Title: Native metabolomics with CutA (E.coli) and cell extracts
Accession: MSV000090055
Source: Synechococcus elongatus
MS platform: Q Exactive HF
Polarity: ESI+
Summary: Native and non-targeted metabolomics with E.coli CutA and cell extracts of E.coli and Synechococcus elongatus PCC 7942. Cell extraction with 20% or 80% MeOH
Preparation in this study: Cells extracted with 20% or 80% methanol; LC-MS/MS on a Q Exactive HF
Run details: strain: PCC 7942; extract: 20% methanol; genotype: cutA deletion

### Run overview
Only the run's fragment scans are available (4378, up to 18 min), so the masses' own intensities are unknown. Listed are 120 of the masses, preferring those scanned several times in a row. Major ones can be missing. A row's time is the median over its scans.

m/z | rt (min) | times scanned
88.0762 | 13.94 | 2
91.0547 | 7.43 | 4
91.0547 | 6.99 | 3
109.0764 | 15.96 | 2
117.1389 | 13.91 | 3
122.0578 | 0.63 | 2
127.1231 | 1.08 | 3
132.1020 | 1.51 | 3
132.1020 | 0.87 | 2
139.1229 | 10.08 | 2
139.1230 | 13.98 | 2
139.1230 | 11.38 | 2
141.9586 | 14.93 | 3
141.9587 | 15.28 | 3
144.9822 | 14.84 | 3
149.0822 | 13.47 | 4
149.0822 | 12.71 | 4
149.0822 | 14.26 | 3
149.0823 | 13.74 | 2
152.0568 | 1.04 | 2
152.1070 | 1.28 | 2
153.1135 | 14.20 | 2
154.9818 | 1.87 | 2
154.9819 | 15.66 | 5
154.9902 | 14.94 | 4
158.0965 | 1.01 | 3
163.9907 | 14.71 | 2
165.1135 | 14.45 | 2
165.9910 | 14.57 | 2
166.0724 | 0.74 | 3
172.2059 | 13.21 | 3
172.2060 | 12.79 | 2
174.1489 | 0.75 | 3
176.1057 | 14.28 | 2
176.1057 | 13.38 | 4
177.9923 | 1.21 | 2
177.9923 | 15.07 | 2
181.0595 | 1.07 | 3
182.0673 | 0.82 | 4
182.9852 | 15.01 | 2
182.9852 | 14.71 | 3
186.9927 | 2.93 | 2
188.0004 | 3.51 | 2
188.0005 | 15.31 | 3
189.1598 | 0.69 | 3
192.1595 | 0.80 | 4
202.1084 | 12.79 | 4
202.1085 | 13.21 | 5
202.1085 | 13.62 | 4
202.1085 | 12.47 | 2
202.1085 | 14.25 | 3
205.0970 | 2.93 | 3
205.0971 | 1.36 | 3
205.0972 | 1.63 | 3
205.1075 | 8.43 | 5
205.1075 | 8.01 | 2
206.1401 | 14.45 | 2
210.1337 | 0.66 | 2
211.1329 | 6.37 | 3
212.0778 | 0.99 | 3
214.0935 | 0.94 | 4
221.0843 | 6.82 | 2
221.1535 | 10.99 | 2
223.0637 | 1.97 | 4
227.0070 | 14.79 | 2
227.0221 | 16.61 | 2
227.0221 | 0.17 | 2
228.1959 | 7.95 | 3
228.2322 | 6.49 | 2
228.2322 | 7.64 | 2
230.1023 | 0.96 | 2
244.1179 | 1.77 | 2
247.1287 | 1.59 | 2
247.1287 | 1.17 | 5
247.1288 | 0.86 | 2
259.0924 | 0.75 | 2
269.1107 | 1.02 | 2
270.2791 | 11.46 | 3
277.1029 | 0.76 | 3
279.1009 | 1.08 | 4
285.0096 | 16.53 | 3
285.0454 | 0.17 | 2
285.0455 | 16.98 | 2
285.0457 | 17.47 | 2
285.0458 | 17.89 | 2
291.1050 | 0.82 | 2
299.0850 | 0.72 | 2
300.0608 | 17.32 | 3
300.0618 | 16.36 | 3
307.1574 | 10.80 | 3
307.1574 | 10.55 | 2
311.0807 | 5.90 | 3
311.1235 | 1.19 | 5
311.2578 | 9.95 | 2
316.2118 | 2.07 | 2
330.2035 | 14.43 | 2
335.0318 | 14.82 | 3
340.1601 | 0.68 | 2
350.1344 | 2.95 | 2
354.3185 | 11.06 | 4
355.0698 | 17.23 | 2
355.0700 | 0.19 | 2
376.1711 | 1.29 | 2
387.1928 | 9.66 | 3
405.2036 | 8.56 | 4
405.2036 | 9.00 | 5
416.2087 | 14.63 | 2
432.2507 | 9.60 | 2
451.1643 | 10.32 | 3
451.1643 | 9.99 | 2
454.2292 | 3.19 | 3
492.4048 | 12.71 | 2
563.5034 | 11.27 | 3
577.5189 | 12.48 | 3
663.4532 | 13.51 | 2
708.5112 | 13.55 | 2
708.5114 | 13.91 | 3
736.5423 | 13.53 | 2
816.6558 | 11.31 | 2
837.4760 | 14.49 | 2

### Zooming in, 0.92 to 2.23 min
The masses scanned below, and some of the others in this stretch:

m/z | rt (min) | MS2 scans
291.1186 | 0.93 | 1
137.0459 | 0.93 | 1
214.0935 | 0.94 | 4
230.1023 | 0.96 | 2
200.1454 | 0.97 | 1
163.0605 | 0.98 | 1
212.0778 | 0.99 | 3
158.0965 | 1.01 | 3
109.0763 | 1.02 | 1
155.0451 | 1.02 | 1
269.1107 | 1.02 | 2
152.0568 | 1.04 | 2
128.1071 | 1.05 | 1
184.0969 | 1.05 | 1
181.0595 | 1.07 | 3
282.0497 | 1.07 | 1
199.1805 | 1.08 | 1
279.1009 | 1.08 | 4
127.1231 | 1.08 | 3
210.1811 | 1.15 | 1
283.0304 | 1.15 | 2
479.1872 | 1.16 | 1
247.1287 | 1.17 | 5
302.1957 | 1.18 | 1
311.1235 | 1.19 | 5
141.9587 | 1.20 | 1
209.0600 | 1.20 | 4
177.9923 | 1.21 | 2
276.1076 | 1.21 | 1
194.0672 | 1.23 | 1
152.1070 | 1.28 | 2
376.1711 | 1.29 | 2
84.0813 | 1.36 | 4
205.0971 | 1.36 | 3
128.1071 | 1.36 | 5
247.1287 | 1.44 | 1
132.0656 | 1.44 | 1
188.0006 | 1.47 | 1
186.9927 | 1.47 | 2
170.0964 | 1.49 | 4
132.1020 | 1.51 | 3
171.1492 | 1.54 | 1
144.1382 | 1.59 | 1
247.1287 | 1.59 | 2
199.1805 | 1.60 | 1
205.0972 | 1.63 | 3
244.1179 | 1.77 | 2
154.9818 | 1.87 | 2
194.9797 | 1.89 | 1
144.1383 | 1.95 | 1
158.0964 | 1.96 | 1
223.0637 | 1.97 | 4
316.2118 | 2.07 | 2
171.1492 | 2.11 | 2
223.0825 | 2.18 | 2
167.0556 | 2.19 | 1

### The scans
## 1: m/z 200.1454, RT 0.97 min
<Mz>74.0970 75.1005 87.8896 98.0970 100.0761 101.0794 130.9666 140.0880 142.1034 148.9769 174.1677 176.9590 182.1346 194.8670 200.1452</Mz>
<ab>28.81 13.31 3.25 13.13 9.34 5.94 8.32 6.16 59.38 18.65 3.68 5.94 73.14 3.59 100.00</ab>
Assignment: Mass differences fit H2O to 182.1346.

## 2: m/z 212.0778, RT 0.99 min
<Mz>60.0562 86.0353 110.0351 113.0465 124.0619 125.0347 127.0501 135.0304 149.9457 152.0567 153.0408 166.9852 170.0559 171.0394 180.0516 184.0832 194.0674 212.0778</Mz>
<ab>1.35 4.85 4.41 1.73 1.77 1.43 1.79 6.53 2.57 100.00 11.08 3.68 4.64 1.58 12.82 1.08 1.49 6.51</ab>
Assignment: Ion C7H10N5O3+, likely [M+H]+ of C7H9N5O3; structure open. Estimated probability 0.96.
Peaks:
- 110.0351 = C4H4N3O+
- 135.0304 = C5H3N4O+ loss of C2H7NO2
- 152.0567 = C5H6N5O+ loss of C2H4O2
- 153.0408 = C5H5N4O2+ loss of C2H5NO
- 170.0559 = C6H8N3O3+ loss of CH2N2
- 180.0516 = C6H6N5O2+ loss of CH4O
- 212.0778 = precursor

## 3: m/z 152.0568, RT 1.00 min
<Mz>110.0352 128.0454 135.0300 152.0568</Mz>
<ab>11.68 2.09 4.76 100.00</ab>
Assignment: The ion is C5H6N5O+. Estimated probability 1.00.
Peaks:
- 110.0352 = C4H4N3O+ loss of CH2N2
- 135.0300 = C5H3N4O+ loss of NH3
- 152.0568 = precursor

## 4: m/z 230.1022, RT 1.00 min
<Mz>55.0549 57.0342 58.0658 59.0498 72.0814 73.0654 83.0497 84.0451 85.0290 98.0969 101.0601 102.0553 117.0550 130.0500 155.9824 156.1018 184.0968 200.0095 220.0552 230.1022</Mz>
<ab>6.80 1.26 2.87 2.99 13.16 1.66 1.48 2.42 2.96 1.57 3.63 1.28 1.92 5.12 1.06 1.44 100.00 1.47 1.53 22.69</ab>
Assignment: Ion C10H16NO5+, likely [M+H]+ of C10H15NO5; structure open. Estimated probability 0.82.
Peaks:
- 55.0549 = C4H7+
- 72.0814 = C4H10N+
- 130.0500 = C5H8NO3+
- 184.0968 = C9H14NO3+ loss of CH2O2
- 230.1022 = precursor
Candidates for C10H15NO5 [M+H]+, with the chance of each:
- CC(C)C(C(=O)O)N1C(=O)CCC1C(=O)O (in silico) 16%
- CC(C)C(C(=O)O)N1CC(C(=O)O)CC1=O 5%
- something else 79%

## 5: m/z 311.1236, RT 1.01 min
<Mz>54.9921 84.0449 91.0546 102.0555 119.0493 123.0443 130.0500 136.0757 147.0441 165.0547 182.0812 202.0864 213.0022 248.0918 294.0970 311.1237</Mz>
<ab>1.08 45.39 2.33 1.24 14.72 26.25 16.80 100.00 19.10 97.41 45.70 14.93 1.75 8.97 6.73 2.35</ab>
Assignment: Neutral formula C14H18N2O6 ([M+H]+); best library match Glutamyltyrosine, SMILES NC(CCC(=O)NC(Cc1ccc(O)cc1)C(=O)O)C(=O)O.
Peaks:
- 84.0449 = C4H6NO+
- 91.0546 = C7H7+ benzyl/tropylium
- 119.0493 = C8H7O+
- 123.0443 = C7H7O2+
- 130.0500 = C5H8NO3+ (piece *C(=O)CCC(N)C(=O)O)
- 136.0757 = C8H10NO+ tyrosine immonium
- 147.0441 = C9H7O2+
- 165.0547 = C9H9O3+ (piece *C(Cc1ccc(O)cc1)C(=O)O)
- 182.0812 = C9H12NO3+ (piece *NC(Cc1ccc(O)cc1)C(=O)O)
- 202.0864 = C12H12NO2+
- 248.0918 = C13H14NO4+ loss of CH5NO2
- 294.0970 = C14H16NO6+ loss of NH3
- 311.1237 = precursor

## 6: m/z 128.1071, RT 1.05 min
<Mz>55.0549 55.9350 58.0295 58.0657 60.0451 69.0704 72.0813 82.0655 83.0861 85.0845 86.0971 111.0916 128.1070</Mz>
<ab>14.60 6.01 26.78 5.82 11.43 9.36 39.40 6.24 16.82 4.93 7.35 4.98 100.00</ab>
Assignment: The ion is C7H14NO+. Estimated probability 0.97.
Peaks:
- 55.0549 = C4H7+ loss of C3H7NO
- 58.0295 = C2H4NO+ loss of C5H10
- 58.0657 = C3H8N+ loss of C4H6O
- 60.0451 = C2H6NO+ loss of C5H8
- 69.0704 = C5H9+ loss of C2H5NO
- 72.0813 = C4H10N+ loss of C3H4O
- 82.0655 = C5H8N+ loss of C2H6O
- 83.0861 = C6H11+ loss of CH3NO
- 86.0971 = C5H12N+ loss of C2H2O
- 128.1070 = precursor

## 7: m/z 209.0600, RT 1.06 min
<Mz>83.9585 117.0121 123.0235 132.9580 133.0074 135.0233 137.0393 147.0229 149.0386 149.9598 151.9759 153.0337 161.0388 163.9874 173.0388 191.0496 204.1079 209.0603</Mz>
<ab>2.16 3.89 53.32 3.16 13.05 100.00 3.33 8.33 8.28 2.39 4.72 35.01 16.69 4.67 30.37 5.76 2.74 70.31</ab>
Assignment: Level 4: C14H9O2+.

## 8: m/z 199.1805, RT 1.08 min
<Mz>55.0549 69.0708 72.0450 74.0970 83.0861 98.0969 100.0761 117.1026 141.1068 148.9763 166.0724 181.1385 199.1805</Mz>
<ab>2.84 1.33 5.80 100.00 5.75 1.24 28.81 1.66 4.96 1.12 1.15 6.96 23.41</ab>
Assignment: Ion C11H23N2O+, likely [M+H]+ of C11H22N2O; structure open. Estimated probability 0.96.
Peaks:
- 72.0450 = C3H6NO+
- 74.0970 = C4H12N+
- 83.0861 = C6H11+
- 100.0761 = C5H10NO+ loss of C6H13N
- 199.1805 = precursor
Candidates for C11H22N2O [M+H]+, with the chance of each:
- 3-cyclohexyl-1,1-diethylurea, CCN(CC)C(=O)NC1CCCCC1 20%
- something else 80%

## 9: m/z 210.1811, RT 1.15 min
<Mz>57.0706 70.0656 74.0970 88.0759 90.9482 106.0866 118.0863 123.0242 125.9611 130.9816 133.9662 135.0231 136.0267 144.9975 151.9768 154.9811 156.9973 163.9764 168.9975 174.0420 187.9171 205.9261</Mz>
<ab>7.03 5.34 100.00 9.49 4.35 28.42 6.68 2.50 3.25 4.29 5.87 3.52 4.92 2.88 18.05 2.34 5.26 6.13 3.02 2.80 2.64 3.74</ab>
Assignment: Low-mass fragments fit 106.0866 C4H12NO2+, 88.0759 C4H10NO+.

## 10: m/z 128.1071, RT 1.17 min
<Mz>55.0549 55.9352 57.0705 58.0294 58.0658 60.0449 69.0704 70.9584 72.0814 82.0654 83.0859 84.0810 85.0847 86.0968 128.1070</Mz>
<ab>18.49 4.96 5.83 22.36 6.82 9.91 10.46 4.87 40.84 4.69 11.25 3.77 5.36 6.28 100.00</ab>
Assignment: The ion is C7H14NO+. Estimated probability 0.97.
Peaks:
- 55.0549 = C4H7+ loss of C3H7NO
- 57.0705 = C4H9+ loss of C3H5NO
- 58.0294 = C2H4NO+ loss of C5H10
- 58.0658 = C3H8N+ loss of C4H6O
- 60.0449 = C2H6NO+ loss of C5H8
- 69.0704 = C5H9+ loss of C2H5NO
- 72.0814 = C4H10N+ loss of C3H4O
- 82.0654 = C5H8N+ loss of C2H6O
- 83.0859 = C6H11+ loss of CH3NO
- 84.0810 = C5H10N+ loss of C2H4O
- 86.0968 = C5H12N+ loss of C2H2O
- 128.1070 = precursor

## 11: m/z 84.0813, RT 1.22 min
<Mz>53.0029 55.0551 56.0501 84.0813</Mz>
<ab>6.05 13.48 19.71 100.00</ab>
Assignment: Ion formula probably C5H10N+. Estimated probability 0.88.
Peaks:
- 55.0551 = C4H7+ loss of CH3N
- 56.0501 = C3H6N+ loss of C2H4
- 84.0813 = precursor
Candidates for C5H9N [M+H]+, with the chance of each:
- 2-methyl-1-azabicyclo[1.1.1]pentane, CC1C2CN1C2 10%
- 1,2,3,6-Tetrahydropyridine, C1=CCNCC1 7%
- 2-Methylbutyronitrile, CCC(C)C#N 5%
- something else 78%

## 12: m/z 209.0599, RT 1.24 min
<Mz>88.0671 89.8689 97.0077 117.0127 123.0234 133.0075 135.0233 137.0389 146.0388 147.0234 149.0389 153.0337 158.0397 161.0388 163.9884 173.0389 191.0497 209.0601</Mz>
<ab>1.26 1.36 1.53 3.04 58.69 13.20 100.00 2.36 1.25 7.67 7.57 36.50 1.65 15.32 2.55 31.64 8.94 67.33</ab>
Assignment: The ion is best explained as C14H9O2+.

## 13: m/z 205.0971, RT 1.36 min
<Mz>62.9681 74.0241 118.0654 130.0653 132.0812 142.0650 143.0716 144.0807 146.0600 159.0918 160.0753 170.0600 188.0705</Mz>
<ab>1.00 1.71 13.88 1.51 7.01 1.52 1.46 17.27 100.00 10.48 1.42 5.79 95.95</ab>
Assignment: Tryptophan, C11H12N2O2, [M+H]+, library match (level 2). SMILES NC(Cc1c[nH]c2ccccc12)C(=O)O The isomer O=C(O)CNCc1c[nH]c2ccccc12 fits about as well.
Peaks:
- 74.0241 = C2H4NO2+
- 118.0654 = C8H8N+ loss of C3H5NO2
- 130.0653 = C9H8N+ loss of C2H5NO2
- 132.0812 = C9H10N+ loss of C2H3NO2
- 142.0650 = C10H8N+ loss of CH5NO2
- 144.0807 = C10H10N+ loss of CH3NO2
- 146.0600 = C9H8NO+ loss of C2H5NO
- 159.0918 = C10H11N2+ loss of CH2O2
- 160.0753 = C10H10NO+ loss of CH3NO
- 170.0600 = C11H8NO+ loss of H2O + NH3
- 188.0705 = C11H10NO2+ loss of NH3

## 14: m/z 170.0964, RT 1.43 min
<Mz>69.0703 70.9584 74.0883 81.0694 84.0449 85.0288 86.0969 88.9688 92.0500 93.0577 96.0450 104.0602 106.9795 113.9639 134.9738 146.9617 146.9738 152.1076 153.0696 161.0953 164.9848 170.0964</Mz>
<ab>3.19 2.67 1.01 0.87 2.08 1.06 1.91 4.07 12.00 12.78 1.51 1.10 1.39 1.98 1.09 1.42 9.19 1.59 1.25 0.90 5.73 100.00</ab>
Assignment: The ion is C12H12N+.

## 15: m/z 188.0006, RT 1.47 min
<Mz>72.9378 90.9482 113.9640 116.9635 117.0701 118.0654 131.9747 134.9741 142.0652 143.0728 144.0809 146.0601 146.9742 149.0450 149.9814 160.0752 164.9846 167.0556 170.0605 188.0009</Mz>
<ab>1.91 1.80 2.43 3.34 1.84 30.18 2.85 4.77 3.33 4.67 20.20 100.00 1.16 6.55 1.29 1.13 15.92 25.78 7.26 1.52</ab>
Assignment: Likely iron adduct ion: FeC5H10NO3+. Estimated probability 0.95.

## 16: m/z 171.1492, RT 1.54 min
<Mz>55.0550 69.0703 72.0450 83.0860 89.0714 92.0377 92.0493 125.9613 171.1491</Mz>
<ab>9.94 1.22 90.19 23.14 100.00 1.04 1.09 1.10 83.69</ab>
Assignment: Ion C9H19N2O+, likely [M+H]+ of C9H18N2O; structure open. Estimated probability 0.90.
Peaks:
- 55.0550 = C4H7+
- 72.0450 = C3H6NO+ loss of C6H13N
- 83.0860 = C6H11+ loss of C3H8N2O
- 89.0714 = C3H9N2O+ loss of C6H10
- 171.1491 = precursor
Candidates for C9H18N2O [M+H]+, with the chance of each:
- 3-Cyclohexyl-1,1-dimethylurea, CN(C)C(=O)NC1CCCCC1 28%
- something else 72%

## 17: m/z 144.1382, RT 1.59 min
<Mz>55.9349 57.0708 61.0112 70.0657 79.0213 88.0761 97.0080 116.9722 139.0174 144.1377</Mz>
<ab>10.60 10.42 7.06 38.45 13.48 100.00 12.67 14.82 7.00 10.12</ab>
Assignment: Ion C8H18NO+, likely [M+H]+ of C8H17NO; structure open. Estimated probability 0.91.
Peaks:
- 57.0708 = C4H9+ loss of C4H9NO
- 70.0657 = C4H8N+ loss of C4H10O
- 88.0761 = C4H10NO+ loss of C4H8
- 144.1377 = precursor

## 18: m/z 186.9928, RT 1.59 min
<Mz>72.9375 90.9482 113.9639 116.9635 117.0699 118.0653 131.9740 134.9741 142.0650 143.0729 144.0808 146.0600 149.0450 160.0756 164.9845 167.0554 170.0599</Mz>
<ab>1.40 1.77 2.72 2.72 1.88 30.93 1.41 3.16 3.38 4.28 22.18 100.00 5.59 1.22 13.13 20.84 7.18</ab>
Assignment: No annotation.

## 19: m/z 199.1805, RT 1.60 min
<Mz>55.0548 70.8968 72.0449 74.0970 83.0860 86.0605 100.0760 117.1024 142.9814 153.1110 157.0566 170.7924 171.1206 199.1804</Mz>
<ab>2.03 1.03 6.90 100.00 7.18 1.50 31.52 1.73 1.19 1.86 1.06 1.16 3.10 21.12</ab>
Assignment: Ion C11H23N2O+, likely [M+H]+ of C11H22N2O; structure open. Estimated probability 0.96.
Peaks:
- 72.0449 = C3H6NO+
- 74.0970 = C4H12N+
- 83.0860 = C6H11+
- 100.0760 = C5H10NO+ loss of C6H13N
- 199.1804 = precursor
Candidates for C11H22N2O [M+H]+, with the chance of each:
- 3-cyclohexyl-1,1-diethylurea, CCN(CC)C(=O)NC1CCCCC1 20%
- something else 80%

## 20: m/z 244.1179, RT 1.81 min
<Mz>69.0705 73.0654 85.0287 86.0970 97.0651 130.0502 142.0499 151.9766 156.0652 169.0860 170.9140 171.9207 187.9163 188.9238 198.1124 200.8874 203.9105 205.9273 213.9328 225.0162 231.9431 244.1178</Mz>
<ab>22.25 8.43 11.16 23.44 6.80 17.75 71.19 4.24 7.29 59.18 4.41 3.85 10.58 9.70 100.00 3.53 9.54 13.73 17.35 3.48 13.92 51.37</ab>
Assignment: Ion C11H18NO5+, likely [M+H]+ of C11H17NO5; structure open. Estimated probability 0.82. Likely class: Carboxylic acids and derivatives.
Peaks:
- 69.0705 = C5H9+
- 73.0654 = C4H9O+
- 85.0287 = C4H5O2+
- 86.0970 = C5H12N+
- 97.0651 = C6H9O+
- 130.0502 = C5H8NO3+
- 142.0499 = C6H8NO3+
- 156.0652 = C7H10NO3+ loss of C4H8O2
- 169.0860 = C9H13O3+ loss of C2H5NO2
- 198.1124 = C10H16NO3+ loss of CH2O2
- 244.1178 = precursor
Candidates for C11H17NO5 [M+H]+, with the chance of each:
- CC(C)CC(C(=O)O)N1CC(C(=O)O)CC1=O 22%
- CCC(C)C(C(=O)O)N1CC(C(=O)O)CC1=O 5%
- something else 73%

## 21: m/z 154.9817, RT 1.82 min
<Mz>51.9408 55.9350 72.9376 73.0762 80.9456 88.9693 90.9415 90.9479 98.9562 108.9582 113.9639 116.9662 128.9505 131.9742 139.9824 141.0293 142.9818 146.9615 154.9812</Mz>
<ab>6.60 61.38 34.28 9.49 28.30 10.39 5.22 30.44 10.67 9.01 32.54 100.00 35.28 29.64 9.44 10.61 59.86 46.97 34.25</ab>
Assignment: Likely inorganic or metal-containing ion. Estimated probability 0.80.

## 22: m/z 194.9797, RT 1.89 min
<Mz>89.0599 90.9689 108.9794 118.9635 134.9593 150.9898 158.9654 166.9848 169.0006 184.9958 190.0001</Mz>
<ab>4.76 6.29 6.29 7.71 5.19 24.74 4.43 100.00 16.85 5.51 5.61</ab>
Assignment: Likely inorganic or metal-containing ion. Estimated probability 0.80.

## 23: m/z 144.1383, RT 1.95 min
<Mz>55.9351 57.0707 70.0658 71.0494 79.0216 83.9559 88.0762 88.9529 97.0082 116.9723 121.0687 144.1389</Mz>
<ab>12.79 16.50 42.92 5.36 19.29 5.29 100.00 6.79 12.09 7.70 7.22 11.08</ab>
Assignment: Ion C8H18NO+, likely [M+H]+ of C8H17NO; structure open. Estimated probability 0.90.
Peaks:
- 57.0707 = C4H9+ loss of C4H9NO
- 70.0658 = C4H8N+ loss of C4H10O
- 71.0494 = C4H7O+ loss of C4H11N
- 88.0762 = C4H10NO+ loss of C4H8
- 144.1389 = precursor

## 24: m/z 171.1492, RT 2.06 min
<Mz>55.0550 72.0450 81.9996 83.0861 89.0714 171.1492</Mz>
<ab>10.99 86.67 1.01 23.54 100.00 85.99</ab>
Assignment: Ion C9H19N2O+, likely [M+H]+ of C9H18N2O; structure open. Estimated probability 0.91.
Peaks:
- 55.0550 = C4H7+
- 72.0450 = C3H6NO+ loss of C6H13N
- 83.0861 = C6H11+ loss of C3H8N2O
- 89.0714 = C3H9N2O+ loss of C6H10
- 171.1492 = precursor
Candidates for C9H18N2O [M+H]+, with the chance of each:
- 3-Cyclohexyl-1,1-dimethylurea, CN(C)C(=O)NC1CCCCC1 28%
- something else 72%

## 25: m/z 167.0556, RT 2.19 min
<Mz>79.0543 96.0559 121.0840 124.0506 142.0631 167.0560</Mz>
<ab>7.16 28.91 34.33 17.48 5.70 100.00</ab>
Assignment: Mass differences fit HNCO to 124.0506. Low-mass fragments fit 124.0506 C5H6N3O+, 96.0559 C4H6N3+.

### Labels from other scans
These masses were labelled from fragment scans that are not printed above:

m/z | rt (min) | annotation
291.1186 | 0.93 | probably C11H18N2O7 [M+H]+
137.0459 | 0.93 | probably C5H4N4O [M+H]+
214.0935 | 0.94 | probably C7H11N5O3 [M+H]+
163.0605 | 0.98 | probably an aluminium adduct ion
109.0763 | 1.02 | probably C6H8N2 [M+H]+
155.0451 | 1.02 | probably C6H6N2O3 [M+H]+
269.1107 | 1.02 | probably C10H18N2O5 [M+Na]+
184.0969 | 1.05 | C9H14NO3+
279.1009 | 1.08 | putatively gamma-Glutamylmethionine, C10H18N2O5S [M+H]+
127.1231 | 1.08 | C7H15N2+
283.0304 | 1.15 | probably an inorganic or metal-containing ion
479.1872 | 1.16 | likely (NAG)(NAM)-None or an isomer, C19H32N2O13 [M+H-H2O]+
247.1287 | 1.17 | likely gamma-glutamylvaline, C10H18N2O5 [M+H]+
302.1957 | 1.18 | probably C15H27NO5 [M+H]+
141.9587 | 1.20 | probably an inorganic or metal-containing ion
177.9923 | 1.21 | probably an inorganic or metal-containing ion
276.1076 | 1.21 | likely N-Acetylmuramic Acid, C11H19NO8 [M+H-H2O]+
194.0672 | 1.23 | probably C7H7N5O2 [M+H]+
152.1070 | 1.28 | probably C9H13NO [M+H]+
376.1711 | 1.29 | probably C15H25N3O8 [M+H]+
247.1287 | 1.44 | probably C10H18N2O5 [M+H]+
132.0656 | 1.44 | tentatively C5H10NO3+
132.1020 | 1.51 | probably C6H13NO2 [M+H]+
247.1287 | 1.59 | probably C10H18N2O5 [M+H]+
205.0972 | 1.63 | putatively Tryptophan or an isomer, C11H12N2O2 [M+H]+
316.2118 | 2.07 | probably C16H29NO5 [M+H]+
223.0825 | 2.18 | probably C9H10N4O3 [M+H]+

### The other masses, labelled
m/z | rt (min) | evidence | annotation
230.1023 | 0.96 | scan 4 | probably C10H15NO5 [M+H]+
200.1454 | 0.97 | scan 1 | unassigned
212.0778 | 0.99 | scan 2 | probably C7H9N5O3 [M+H]+
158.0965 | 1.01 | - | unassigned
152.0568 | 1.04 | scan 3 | C5H6N5O+
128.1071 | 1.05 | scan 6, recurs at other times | C7H14NO+ (perhaps background, or a peak's tail)
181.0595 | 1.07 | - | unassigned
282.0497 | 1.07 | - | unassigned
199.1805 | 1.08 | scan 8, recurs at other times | probably C11H22N2O [M+H]+ (perhaps background, or a peak's tail)
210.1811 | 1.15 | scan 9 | unassigned
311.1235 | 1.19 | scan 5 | putatively Glutamyltyrosine, C14H18N2O6 [M+H]+
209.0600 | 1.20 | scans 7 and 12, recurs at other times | C14H9O2+ (perhaps background, or a peak's tail)
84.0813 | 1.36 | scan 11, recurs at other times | tentatively C5H10N+ (perhaps background, or a peak's tail)
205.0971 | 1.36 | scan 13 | putatively Tryptophan or an isomer, C11H12N2O2 [M+H]+
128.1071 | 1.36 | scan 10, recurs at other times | C7H14NO+ (perhaps background, or a peak's tail)
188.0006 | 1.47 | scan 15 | probably an iron adduct ion
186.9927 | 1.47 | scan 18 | unassigned
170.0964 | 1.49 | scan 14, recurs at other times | probably C12H12N+ (perhaps background, or a peak's tail)
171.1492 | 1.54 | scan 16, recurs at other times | probably C9H18N2O [M+H]+ (perhaps background, or a peak's tail)
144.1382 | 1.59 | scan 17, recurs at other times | probably C8H17NO [M+H]+ (perhaps background, or a peak's tail)
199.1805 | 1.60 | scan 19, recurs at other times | probably C11H22N2O [M+H]+ (perhaps background, or a peak's tail)
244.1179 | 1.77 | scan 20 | probably C11H17NO5 [M+H]+
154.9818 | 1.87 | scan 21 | probably an inorganic or metal-containing ion
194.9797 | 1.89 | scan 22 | probably an inorganic or metal-containing ion
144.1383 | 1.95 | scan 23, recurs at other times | probably C8H17NO [M+H]+ (perhaps background, or a peak's tail)
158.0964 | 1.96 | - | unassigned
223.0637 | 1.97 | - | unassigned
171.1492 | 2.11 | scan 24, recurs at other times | probably C9H18N2O [M+H]+ (perhaps background, or a peak's tail)
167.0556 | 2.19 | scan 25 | unassigned